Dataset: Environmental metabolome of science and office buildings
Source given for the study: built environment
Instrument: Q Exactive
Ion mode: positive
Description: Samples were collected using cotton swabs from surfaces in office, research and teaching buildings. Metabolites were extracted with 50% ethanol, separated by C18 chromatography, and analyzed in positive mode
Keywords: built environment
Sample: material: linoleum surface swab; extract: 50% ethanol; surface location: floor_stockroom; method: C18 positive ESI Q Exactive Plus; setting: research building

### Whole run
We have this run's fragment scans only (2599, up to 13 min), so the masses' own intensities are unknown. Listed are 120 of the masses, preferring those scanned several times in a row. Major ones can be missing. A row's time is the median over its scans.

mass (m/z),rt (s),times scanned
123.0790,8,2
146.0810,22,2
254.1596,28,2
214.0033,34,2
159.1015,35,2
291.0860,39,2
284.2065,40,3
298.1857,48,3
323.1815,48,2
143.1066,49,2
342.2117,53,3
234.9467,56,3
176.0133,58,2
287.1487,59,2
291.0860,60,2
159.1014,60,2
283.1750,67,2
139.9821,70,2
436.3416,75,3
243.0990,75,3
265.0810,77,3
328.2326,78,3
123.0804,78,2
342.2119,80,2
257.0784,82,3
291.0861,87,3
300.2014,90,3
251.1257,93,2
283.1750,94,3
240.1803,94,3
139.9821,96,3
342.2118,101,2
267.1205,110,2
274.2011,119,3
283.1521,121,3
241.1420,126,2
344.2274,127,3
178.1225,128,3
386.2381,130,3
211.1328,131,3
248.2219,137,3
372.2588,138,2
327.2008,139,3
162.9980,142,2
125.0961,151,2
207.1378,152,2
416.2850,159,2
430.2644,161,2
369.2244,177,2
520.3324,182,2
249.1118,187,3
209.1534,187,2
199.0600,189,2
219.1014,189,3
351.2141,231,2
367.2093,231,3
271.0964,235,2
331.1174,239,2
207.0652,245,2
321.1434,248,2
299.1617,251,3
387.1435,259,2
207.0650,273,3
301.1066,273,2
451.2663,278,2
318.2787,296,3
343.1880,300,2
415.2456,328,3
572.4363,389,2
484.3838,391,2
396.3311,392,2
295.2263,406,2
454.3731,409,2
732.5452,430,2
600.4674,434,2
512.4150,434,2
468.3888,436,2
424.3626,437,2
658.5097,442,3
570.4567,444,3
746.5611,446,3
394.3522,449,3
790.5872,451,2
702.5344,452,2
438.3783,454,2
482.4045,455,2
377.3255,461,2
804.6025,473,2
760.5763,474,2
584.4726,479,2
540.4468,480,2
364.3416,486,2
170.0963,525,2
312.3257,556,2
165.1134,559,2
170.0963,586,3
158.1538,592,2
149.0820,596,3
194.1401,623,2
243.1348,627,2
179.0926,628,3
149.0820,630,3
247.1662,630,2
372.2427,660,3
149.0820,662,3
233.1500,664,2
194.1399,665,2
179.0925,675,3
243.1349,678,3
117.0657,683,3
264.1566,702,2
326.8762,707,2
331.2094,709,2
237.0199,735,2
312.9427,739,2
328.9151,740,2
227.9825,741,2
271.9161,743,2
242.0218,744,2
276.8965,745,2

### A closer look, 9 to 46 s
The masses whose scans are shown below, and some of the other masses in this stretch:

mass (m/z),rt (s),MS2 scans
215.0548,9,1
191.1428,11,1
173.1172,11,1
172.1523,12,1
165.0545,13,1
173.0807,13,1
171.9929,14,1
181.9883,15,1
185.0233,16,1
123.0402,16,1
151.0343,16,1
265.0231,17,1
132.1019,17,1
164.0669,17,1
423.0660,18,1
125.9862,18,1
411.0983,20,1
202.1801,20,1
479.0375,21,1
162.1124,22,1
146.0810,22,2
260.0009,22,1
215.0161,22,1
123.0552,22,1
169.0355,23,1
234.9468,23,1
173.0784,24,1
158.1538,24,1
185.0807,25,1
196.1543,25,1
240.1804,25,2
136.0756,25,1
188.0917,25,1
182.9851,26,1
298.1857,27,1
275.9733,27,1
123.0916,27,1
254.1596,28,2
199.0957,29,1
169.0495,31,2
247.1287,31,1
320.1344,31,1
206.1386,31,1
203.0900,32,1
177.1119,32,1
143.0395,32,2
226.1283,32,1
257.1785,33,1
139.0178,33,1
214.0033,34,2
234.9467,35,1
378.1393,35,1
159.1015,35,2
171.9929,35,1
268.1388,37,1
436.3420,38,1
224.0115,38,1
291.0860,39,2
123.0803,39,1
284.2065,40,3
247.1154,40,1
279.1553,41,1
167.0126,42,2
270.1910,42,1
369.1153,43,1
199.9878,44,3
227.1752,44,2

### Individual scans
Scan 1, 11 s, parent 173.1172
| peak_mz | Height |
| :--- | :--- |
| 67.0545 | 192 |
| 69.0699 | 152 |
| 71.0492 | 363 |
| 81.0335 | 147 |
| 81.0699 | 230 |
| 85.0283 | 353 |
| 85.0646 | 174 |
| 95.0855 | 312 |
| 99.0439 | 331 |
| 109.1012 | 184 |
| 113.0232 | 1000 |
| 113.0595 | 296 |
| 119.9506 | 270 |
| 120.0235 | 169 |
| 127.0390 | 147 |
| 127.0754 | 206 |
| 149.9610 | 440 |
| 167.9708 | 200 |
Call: Ion C9H17O3+, likely [M+H]+ of C9H16O3; structure open.
Peaks: 127.0754 = C7H11O2+ (loss of C2H6O); 113.0595 = C6H9O2+ (loss of C3H8O); 109.1012 = C8H13+ (loss of CH2O2 + H2O); 99.0439 = C5H7O2+ (loss of C4H10O); 95.0855 = C7H11+ (loss of C2H6O3); 85.0646 = C5H9O+ (loss of C4H8O2); 85.0283 = C4H5O2+ (loss of C5H12O); 81.0699 = C6H9+ (loss of C3H8O3); 81.0335 = C5H5O+; 71.0492 = C4H7O+; 69.0699 = C5H9+; 67.0545 = C5H7+

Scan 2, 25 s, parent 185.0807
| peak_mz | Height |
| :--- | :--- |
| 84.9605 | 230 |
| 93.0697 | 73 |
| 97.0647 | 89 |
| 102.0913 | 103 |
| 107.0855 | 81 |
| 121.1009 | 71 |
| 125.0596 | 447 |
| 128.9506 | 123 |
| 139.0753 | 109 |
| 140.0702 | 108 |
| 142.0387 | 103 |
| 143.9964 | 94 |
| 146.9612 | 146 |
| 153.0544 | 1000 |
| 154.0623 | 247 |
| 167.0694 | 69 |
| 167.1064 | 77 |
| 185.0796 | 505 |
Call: Ion C9H13O4+, likely [M+H]+ of C9H12O4; structure open.
Peaks: 185.0796 = precursor; 167.0694 = C9H11O3+ (loss of H2O); 154.0623 = C8H10O3+•; 153.0544 = C8H9O3+ (loss of CH4O); 139.0753 = C8H11O2+ (loss of CH2O2); 125.0596 = C7H9O2+ (loss of C2H4O2); 107.0855 = C8H11+ (loss of CH2O4); 97.0647 = C6H9O+ (loss of C3H4O3); 93.0697 = C7H9+ (loss of C2H4O4)

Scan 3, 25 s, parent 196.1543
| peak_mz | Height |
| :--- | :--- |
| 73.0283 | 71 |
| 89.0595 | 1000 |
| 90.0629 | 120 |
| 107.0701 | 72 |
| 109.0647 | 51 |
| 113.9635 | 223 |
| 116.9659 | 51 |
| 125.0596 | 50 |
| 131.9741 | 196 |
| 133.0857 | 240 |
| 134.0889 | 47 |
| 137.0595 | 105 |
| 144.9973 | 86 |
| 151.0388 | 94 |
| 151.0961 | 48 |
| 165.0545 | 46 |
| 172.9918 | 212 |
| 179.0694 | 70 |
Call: Ion C8H22NO4+, likely [M+NH4]+ of C8H18O4; structure open.
Peaks: 151.0961 = C6H15O4+ (loss of C2H7N); 133.0857 = C6H13O3+; 107.0701 = C4H11O3+ (loss of C4H11NO); 89.0595 = C4H9O2+; 73.0283 = C3H5O2+
Chance of each structure for C8H18O4 [M+NH4]+: 2-[2-(2-Ethoxyethoxy)ethoxy]ethanol, CCOCCOCCOCCO (0.25); other (0.75)

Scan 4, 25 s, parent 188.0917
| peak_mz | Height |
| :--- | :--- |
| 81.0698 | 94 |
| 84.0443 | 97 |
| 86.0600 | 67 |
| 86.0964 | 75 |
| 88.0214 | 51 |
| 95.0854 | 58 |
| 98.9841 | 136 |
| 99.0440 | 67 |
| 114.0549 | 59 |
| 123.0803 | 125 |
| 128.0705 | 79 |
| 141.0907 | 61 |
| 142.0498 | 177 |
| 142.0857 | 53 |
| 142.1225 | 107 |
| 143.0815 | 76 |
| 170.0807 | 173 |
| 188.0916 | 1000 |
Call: Ion C8H14NO4+, likely [M+H]+ of C8H13NO4; structure open.
Peaks: 188.0916 = precursor; 170.0807 = C8H12NO3+ (loss of H2O); 142.0857 = C7H12NO2+ (loss of CH2O2); 142.0498 = C6H8NO3+ (loss of C2H6O); 128.0705 = C6H10NO2+ (loss of C2H4O2); 114.0549 = C5H8NO2+ (loss of C3H6O2); 99.0440 = C5H7O2+ (loss of C3H7NO2); 95.0854 = C7H11+ (loss of CH3NO4); 86.0964 = C5H12N+; 86.0600 = C4H8NO+; 84.0443 = C4H6NO+; 81.0698 = C6H9+

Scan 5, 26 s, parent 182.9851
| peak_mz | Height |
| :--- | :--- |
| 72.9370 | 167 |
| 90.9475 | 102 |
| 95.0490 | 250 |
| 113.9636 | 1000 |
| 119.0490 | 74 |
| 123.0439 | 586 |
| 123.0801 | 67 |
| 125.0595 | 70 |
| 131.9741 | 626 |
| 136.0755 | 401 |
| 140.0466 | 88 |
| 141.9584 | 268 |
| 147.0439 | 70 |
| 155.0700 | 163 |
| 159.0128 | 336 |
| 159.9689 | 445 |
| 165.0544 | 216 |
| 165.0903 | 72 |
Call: Probably not a sample metabolite as such: iron adduct ion, FeC5H7N2O2+.

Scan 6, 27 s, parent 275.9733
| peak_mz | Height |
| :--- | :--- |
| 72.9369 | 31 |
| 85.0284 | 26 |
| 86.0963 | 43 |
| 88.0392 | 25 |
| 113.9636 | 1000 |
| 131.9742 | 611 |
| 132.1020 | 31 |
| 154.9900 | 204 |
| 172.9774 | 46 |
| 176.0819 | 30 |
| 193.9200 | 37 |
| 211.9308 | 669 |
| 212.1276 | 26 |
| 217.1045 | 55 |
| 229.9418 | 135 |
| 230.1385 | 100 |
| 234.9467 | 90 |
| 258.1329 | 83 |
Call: Likely inorganic or metal-containing ion.

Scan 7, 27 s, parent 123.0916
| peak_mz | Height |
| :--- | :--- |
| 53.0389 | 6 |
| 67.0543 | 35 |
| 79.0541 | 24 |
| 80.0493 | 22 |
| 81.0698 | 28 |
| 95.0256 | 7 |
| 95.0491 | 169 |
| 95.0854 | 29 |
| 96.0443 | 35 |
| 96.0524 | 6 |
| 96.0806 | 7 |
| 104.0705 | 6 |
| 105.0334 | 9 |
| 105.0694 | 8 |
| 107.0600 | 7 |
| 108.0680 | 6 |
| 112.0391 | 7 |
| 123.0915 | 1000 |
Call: Ion C7H11N2+, likely [M+H]+ of C7H10N2; structure open.

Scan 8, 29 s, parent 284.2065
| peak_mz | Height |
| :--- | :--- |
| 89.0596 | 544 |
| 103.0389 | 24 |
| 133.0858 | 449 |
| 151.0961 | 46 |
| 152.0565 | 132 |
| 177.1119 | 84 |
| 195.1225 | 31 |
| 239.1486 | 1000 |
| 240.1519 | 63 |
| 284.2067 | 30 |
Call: Tentatively 3,6,9,12,15-Pentaoxaheptadecan-1-ol, CCOCCOCCOCCOCCOCCO (C12H26O6, [M+NH4]+).
Peaks: 284.2067 = precursor; 239.1486 = C10H23O6+ (loss of C2H7N); 151.0961 = C6H15O4+; 133.0858 = C6H13O3+; 89.0596 = C4H9O2+
Chance of each structure for C12H26O6 [M+NH4]+: 3,6,9,12,15-Pentaoxaheptadecan-1-ol, CCOCCOCCOCCOCCOCCO (0.55); other (0.45)

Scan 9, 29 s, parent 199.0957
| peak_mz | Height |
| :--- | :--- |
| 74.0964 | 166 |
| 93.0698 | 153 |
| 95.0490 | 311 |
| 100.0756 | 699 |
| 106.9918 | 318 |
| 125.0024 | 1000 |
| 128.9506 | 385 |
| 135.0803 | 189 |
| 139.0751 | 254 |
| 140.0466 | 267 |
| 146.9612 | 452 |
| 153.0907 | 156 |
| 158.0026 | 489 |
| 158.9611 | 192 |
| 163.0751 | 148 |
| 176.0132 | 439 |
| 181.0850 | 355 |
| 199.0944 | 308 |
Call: Ion C10H15O4+, likely [M+H]+ of C10H14O4; structure open. Much of the strong signal is not assigned to this ion.

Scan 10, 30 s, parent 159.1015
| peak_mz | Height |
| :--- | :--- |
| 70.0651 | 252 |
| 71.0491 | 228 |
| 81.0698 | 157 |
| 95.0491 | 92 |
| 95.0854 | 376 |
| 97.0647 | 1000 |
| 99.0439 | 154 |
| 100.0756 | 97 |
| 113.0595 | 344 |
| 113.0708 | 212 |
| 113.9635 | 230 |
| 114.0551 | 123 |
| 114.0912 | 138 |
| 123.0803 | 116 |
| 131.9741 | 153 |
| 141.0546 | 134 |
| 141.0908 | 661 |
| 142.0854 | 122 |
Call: Mass differences fit H2O to 141.0908, 2 H2O to 123.0803, C2H6O to 113.0595, CH2O2 + H2O to 95.0854. Low-mass fragments fit 141.0908 C8H13O2+, 114.0912 C6H12NO+, 114.0551 C5H8NO2+, 113.0708 C5H9N2O+, 113.0595 C6H9O2+, 100.0756 C5H10NO+, 99.0439 C5H7O2+, 97.0647 C6H9O+, 95.0854 C7H11+, 81.0698 C6H9+, 71.0491 C4H7O+.

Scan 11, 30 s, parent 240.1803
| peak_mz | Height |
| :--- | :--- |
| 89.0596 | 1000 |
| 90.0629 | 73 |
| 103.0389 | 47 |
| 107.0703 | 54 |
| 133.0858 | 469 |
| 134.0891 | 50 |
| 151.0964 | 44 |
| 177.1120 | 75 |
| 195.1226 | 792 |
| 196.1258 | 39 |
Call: [M+NH4]+ of C10H22O5, probably 3,6,9,12-Tetraoxatetradecan-1-ol, CCOCCOCCOCCOCCO.
Peaks: 195.1226 = C8H19O5+ (loss of C2H7N); 177.1120 = C8H17O4+; 151.0964 = C6H15O4+ (loss of C4H11NO); 107.0703 = C4H11O3+; 103.0389 = C4H7O3+; 89.0596 = C4H9O2+
Chance of each structure for C10H22O5 [M+NH4]+: 3,6,9,12-Tetraoxatetradecan-1-ol, CCOCCOCCOCCOCCO (0.73); other (0.27)

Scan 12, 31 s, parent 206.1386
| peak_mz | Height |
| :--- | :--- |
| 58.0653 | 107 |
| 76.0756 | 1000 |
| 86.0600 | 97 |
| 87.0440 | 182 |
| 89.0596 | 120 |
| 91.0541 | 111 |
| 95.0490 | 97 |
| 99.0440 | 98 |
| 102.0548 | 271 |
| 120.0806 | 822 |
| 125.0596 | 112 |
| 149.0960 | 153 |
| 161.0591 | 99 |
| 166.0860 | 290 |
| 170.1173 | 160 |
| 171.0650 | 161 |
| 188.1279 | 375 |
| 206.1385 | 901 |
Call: [M+H]+ of C9H19NO4; probably Dexpanthenol, CC(C)(CO)C(O)C(=O)NCCCO or a near isomer.
Peaks: 206.1385 = precursor; 188.1279 = C9H18NO3+ (loss of H2O); 170.1173 = C9H16NO2+ (loss of 2 H2O); 125.0596 = C7H9O2+; 120.0806 = C8H10N+; 102.0548 = C4H8NO2+; 99.0440 = C5H7O2+; 95.0490 = C6H7O+; 91.0541 = C7H7+; 89.0596 = C4H9O2+; 87.0440 = C4H7O2+; 86.0600 = C4H8NO+; 76.0756 = C3H10NO+; 58.0653 = C3H8N+
Chance of each structure for C9H19NO4 [M+H]+: Dexpanthenol, CC(C)(CO)C(O)C(=O)NCCCO (0.40); 2,2-dihydroxy-N-(3-hydroxypropyl)-3,3-dimethylbutanamide, CC(C)(C)C(O)(O)C(=O)NCCCO (0.06); 2,4-dihydroxy-2-(3-hydroxypropylamino)-3,3-dimethylbutanal, CC(C)(CO)C(O)(C=O)NCCCO (0.04); other (0.50)

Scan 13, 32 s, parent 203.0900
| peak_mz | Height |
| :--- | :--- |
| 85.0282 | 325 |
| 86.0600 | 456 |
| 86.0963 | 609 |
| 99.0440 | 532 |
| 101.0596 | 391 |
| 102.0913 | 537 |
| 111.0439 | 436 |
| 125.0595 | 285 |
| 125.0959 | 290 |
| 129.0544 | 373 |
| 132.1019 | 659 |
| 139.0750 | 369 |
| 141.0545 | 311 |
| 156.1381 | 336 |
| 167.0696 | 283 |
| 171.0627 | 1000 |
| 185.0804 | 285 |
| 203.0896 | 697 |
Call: Mass differences fit H2O to 185.0804, CH4O to 171.0627, 2 H2O to 167.0696, CH2O2 + H2O to 139.0750. Low-mass fragments fit 141.0545 C7H9O3+, 129.0544 C6H9O3+, 125.0959 C8H13O+, 125.0595 C7H9O2+, 111.0439 C6H7O2+, 101.0596 C5H9O2+, 99.0440 C5H7O2+, 86.0600 C4H8NO+, 85.0282 C4H5O2+.

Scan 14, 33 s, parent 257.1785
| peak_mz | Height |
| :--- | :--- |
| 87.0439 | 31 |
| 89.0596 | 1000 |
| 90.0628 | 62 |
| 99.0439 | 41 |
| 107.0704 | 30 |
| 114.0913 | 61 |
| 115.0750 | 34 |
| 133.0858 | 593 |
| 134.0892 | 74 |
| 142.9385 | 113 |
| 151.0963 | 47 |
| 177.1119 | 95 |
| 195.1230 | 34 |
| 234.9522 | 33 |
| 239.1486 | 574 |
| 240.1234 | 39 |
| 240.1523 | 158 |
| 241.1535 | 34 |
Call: Tentatively pentaethylene glycol, OCCOCCOCCOCCOCCO (C10H22O6, [M+NH4]+). What was isolated is the M+1 isotope of that ion.

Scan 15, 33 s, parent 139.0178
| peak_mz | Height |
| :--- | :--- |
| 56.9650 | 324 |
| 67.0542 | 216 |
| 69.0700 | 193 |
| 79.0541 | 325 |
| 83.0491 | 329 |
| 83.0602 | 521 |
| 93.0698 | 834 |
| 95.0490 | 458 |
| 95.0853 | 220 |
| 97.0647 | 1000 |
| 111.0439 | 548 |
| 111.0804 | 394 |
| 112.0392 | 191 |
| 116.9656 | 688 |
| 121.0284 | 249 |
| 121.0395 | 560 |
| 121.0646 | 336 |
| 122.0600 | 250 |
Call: Unknown.

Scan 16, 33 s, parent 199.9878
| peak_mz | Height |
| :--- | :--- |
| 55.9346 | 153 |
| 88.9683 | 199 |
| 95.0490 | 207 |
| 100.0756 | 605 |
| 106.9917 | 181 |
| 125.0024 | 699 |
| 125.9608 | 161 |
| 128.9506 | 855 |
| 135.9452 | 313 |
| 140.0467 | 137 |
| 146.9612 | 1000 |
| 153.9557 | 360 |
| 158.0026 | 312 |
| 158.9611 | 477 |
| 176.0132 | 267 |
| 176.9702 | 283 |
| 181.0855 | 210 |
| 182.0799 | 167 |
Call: Probably not a sample metabolite as such: iron adduct ion, FeC5H8N2O3+.

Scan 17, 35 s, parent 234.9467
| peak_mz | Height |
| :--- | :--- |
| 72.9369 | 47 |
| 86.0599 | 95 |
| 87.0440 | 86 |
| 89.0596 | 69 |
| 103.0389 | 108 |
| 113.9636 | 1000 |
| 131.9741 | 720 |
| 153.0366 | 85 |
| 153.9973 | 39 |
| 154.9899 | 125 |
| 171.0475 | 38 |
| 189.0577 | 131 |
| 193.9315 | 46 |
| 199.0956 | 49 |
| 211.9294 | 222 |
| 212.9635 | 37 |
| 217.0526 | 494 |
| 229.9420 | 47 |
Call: Probably not a sample metabolite as such: iron adduct ion, FeC4H7N2O4S+.

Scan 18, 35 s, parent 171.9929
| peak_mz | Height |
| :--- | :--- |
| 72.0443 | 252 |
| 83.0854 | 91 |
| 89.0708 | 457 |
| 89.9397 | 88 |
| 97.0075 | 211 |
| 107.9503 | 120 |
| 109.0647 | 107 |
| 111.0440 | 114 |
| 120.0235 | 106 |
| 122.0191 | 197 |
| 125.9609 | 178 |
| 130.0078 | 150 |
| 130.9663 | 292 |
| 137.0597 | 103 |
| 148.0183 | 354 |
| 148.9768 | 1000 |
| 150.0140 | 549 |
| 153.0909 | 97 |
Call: Likely inorganic or metal-containing ion. A better scan would help confirm this.

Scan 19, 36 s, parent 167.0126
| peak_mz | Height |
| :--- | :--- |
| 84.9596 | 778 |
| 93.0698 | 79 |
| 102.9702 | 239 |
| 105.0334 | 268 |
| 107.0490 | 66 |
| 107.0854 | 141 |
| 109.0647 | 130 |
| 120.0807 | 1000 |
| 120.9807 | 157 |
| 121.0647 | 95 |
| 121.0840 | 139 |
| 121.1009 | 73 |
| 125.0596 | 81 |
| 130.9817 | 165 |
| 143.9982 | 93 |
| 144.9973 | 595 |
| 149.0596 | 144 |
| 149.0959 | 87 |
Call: Likely inorganic or metal-containing ion. A better scan would help confirm this.

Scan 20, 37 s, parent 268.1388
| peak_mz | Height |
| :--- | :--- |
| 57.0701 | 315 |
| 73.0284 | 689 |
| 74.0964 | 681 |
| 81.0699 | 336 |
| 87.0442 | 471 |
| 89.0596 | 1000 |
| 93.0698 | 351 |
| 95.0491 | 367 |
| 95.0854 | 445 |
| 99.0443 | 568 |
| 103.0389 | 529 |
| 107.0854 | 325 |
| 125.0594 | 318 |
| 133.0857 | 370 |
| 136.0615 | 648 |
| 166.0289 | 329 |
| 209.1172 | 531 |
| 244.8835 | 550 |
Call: Best ion formula, uncertain: C10H22NO7+. A better scan would help confirm this.
Peaks: 133.0857 = C6H13O3+; 125.0594 = C7H9O2+; 107.0854 = C8H11+; 103.0389 = C4H7O3+; 99.0443 = C5H7O2+; 95.0854 = C7H11+; 95.0491 = C6H7O+; 93.0698 = C7H9+; 89.0596 = C4H9O2+; 87.0442 = C4H7O2+; 81.0699 = C6H9+; 74.0964 = C4H12N+; 73.0284 = C3H5O2+; 57.0701 = C4H9+

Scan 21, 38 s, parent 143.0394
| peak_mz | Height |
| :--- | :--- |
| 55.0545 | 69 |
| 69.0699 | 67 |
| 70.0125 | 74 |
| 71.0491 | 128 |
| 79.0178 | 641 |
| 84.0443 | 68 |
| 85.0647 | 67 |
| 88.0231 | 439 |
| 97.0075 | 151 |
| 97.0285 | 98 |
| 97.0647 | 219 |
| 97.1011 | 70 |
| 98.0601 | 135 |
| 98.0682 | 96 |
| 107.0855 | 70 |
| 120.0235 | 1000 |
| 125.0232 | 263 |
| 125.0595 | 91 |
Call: Low-mass fragments fit 98.0601 C5H8NO+, 97.0647 C6H9O+, 84.0443 C4H6NO+, 71.0491 C4H7O+, 69.0699 C5H9+.

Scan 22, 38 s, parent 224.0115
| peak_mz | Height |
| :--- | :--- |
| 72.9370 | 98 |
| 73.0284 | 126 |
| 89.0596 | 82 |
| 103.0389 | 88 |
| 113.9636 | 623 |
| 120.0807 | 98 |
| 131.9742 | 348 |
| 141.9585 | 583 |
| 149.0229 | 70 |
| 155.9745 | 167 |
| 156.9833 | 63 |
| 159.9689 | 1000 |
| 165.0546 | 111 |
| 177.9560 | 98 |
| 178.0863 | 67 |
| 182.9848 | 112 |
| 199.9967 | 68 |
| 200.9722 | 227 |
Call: Probably not a sample metabolite as such: iron adduct ion, FeC7H10N3O2+.

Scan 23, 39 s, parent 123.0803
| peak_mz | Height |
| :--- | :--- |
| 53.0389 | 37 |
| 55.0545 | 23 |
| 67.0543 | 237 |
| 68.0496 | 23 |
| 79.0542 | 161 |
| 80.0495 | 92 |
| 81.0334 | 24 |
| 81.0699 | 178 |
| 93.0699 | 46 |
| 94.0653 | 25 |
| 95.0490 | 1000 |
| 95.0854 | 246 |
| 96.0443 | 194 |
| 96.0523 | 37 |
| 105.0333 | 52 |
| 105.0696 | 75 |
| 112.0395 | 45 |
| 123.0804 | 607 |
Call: Ion C8H11O+, likely [M+H]+ of C8H10O; structure open.
Peaks: 123.0804 = precursor; 105.0696 = C8H9+ (loss of H2O); 95.0854 = C7H11+ (loss of CO); 95.0490 = C6H7O+ (loss of C2H4); 93.0699 = C7H9+ (loss of CH2O); 81.0699 = C6H9+ (loss of C2H2O); 79.0542 = C6H7+ (loss of C2H4O); 67.0543 = C5H7+ (loss of C3H4O)

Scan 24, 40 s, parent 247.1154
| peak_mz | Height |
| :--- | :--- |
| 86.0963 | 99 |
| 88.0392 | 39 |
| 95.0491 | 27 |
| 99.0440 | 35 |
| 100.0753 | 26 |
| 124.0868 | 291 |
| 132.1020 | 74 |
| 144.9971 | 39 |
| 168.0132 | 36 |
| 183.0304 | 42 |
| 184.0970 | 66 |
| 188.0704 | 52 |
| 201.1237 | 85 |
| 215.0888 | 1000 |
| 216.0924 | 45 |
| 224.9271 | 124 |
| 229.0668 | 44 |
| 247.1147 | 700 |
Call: Mass differences fit CH4O to 215.0888. Low-mass fragments fit 124.0868 C6H10N3+, 86.0963 C5H12N+.

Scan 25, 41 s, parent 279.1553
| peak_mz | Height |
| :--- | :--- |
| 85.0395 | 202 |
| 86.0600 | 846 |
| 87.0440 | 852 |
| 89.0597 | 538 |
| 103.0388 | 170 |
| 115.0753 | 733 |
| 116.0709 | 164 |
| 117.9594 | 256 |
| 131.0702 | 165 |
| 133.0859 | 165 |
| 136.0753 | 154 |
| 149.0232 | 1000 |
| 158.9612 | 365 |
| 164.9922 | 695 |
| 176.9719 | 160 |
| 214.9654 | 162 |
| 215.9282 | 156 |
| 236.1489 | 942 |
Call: Best ion formula, uncertain: C11H23N2O6+. Class: Carboxylic acids and derivatives. A better scan would help confirm this.
Peaks: 236.1489 = C10H22NO5+ (loss of HNCO); 149.0232 = C8H5O3+; 136.0753 = C8H10NO+; 133.0859 = C6H13O3+; 131.0702 = C6H11O3+; 116.0709 = C5H10NO2+; 115.0753 = C6H11O2+; 103.0388 = C4H7O3+; 89.0597 = C4H9O2+; 87.0440 = C4H7O2+; 86.0600 = C4H8NO+; 85.0395 = C3H5N2O+

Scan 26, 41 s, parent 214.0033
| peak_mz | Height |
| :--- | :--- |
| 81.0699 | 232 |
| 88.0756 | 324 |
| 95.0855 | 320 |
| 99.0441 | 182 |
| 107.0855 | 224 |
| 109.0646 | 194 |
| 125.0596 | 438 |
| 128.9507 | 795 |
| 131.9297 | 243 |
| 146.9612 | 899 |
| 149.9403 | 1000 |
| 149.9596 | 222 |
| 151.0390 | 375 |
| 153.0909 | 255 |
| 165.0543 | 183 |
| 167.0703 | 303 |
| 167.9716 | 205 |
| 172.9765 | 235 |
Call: Probably not a sample metabolite as such: iron adduct ion, FeC6H10N2O3+.

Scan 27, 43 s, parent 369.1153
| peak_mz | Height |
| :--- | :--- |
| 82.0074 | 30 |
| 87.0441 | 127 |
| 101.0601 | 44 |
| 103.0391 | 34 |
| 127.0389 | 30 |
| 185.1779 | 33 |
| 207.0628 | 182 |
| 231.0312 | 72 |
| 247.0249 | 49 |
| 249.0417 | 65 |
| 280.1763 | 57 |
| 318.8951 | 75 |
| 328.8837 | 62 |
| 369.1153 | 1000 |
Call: Best ion formula, uncertain: C15H22NaO9+. A better scan would help confirm this.

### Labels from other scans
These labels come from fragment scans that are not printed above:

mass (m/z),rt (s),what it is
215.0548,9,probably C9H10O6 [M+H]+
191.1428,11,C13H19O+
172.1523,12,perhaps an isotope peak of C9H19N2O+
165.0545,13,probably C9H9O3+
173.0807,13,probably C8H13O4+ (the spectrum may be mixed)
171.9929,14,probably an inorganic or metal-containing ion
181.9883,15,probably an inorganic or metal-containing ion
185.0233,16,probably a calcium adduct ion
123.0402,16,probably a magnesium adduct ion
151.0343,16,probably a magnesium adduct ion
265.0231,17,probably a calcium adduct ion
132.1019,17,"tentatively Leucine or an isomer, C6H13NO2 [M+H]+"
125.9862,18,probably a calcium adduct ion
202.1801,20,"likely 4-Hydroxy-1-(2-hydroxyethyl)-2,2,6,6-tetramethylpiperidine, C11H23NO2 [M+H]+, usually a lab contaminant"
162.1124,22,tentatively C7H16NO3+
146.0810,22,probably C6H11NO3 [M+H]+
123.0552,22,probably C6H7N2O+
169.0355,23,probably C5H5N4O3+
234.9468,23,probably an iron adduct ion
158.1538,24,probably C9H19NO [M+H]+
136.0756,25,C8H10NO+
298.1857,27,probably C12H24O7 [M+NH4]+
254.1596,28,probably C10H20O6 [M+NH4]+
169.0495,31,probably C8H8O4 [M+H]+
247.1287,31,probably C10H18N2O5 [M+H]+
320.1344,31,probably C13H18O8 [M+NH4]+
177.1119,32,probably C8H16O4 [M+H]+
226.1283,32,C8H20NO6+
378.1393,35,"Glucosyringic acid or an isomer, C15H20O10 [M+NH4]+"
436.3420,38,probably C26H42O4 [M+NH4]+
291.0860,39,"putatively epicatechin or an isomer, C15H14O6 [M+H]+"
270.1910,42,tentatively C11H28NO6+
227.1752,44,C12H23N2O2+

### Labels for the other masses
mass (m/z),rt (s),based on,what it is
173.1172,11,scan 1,probably C9H16O3 [M+H]+
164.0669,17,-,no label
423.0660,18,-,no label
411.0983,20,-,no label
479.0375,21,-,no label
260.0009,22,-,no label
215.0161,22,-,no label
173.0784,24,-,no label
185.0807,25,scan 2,probably C9H12O4 [M+H]+
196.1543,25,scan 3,probably C8H18O4 [M+NH4]+
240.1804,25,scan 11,"likely 3,6,9,12-Tetraoxatetradecan-1-ol, C10H22O5 [M+NH4]+, usually a lab contaminant"
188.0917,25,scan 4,probably C8H13NO4 [M+H]+
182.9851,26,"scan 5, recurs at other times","probably an iron adduct ion (perhaps background, or a peak's tail)"
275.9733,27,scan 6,probably an inorganic or metal-containing ion
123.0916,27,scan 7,probably C7H10N2 [M+H]+
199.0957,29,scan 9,probably C10H14O4 [M+H]+ (the spectrum may be mixed)
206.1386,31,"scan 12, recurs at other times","likely Dexpanthenol or an isomer, C9H19NO4 [M+H]+ (perhaps background, or a peak's tail)"
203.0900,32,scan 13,no label
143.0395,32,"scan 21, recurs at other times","no label (perhaps background, or a peak's tail)"
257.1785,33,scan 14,perhaps an isotope peak of C10H26NO6+
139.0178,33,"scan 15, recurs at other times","no label (perhaps background, or a peak's tail)"
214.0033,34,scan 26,probably an iron adduct ion
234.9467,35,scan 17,probably an iron adduct ion
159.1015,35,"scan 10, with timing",probably [M+H-H2O]+ of the molecule that gives 177.1119 (C8H16O4)
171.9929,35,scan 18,probably an inorganic or metal-containing ion
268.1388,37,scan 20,tentatively C10H22NO7+
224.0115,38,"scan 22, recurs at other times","probably an iron adduct ion (perhaps background, or a peak's tail)"
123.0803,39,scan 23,probably C8H10O [M+H]+
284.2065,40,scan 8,"tentatively 3,6,9,12,15-Pentaoxaheptadecan-1-ol, C12H26O6 [M+NH4]+, usually a lab contaminant"
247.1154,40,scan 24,no label
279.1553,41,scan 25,tentatively C11H23N2O6+
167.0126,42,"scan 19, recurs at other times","probably an inorganic or metal-containing ion (perhaps background, or a peak's tail)"
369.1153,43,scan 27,tentatively C15H22NaO9+
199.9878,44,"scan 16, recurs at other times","probably an iron adduct ion (perhaps background, or a peak's tail)"

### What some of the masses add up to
- At 32 s, 2 masses probably come from one molecule, C8H16O4: 177.1119 [M+H]+ and 159.1015 [M+H-H2O]+.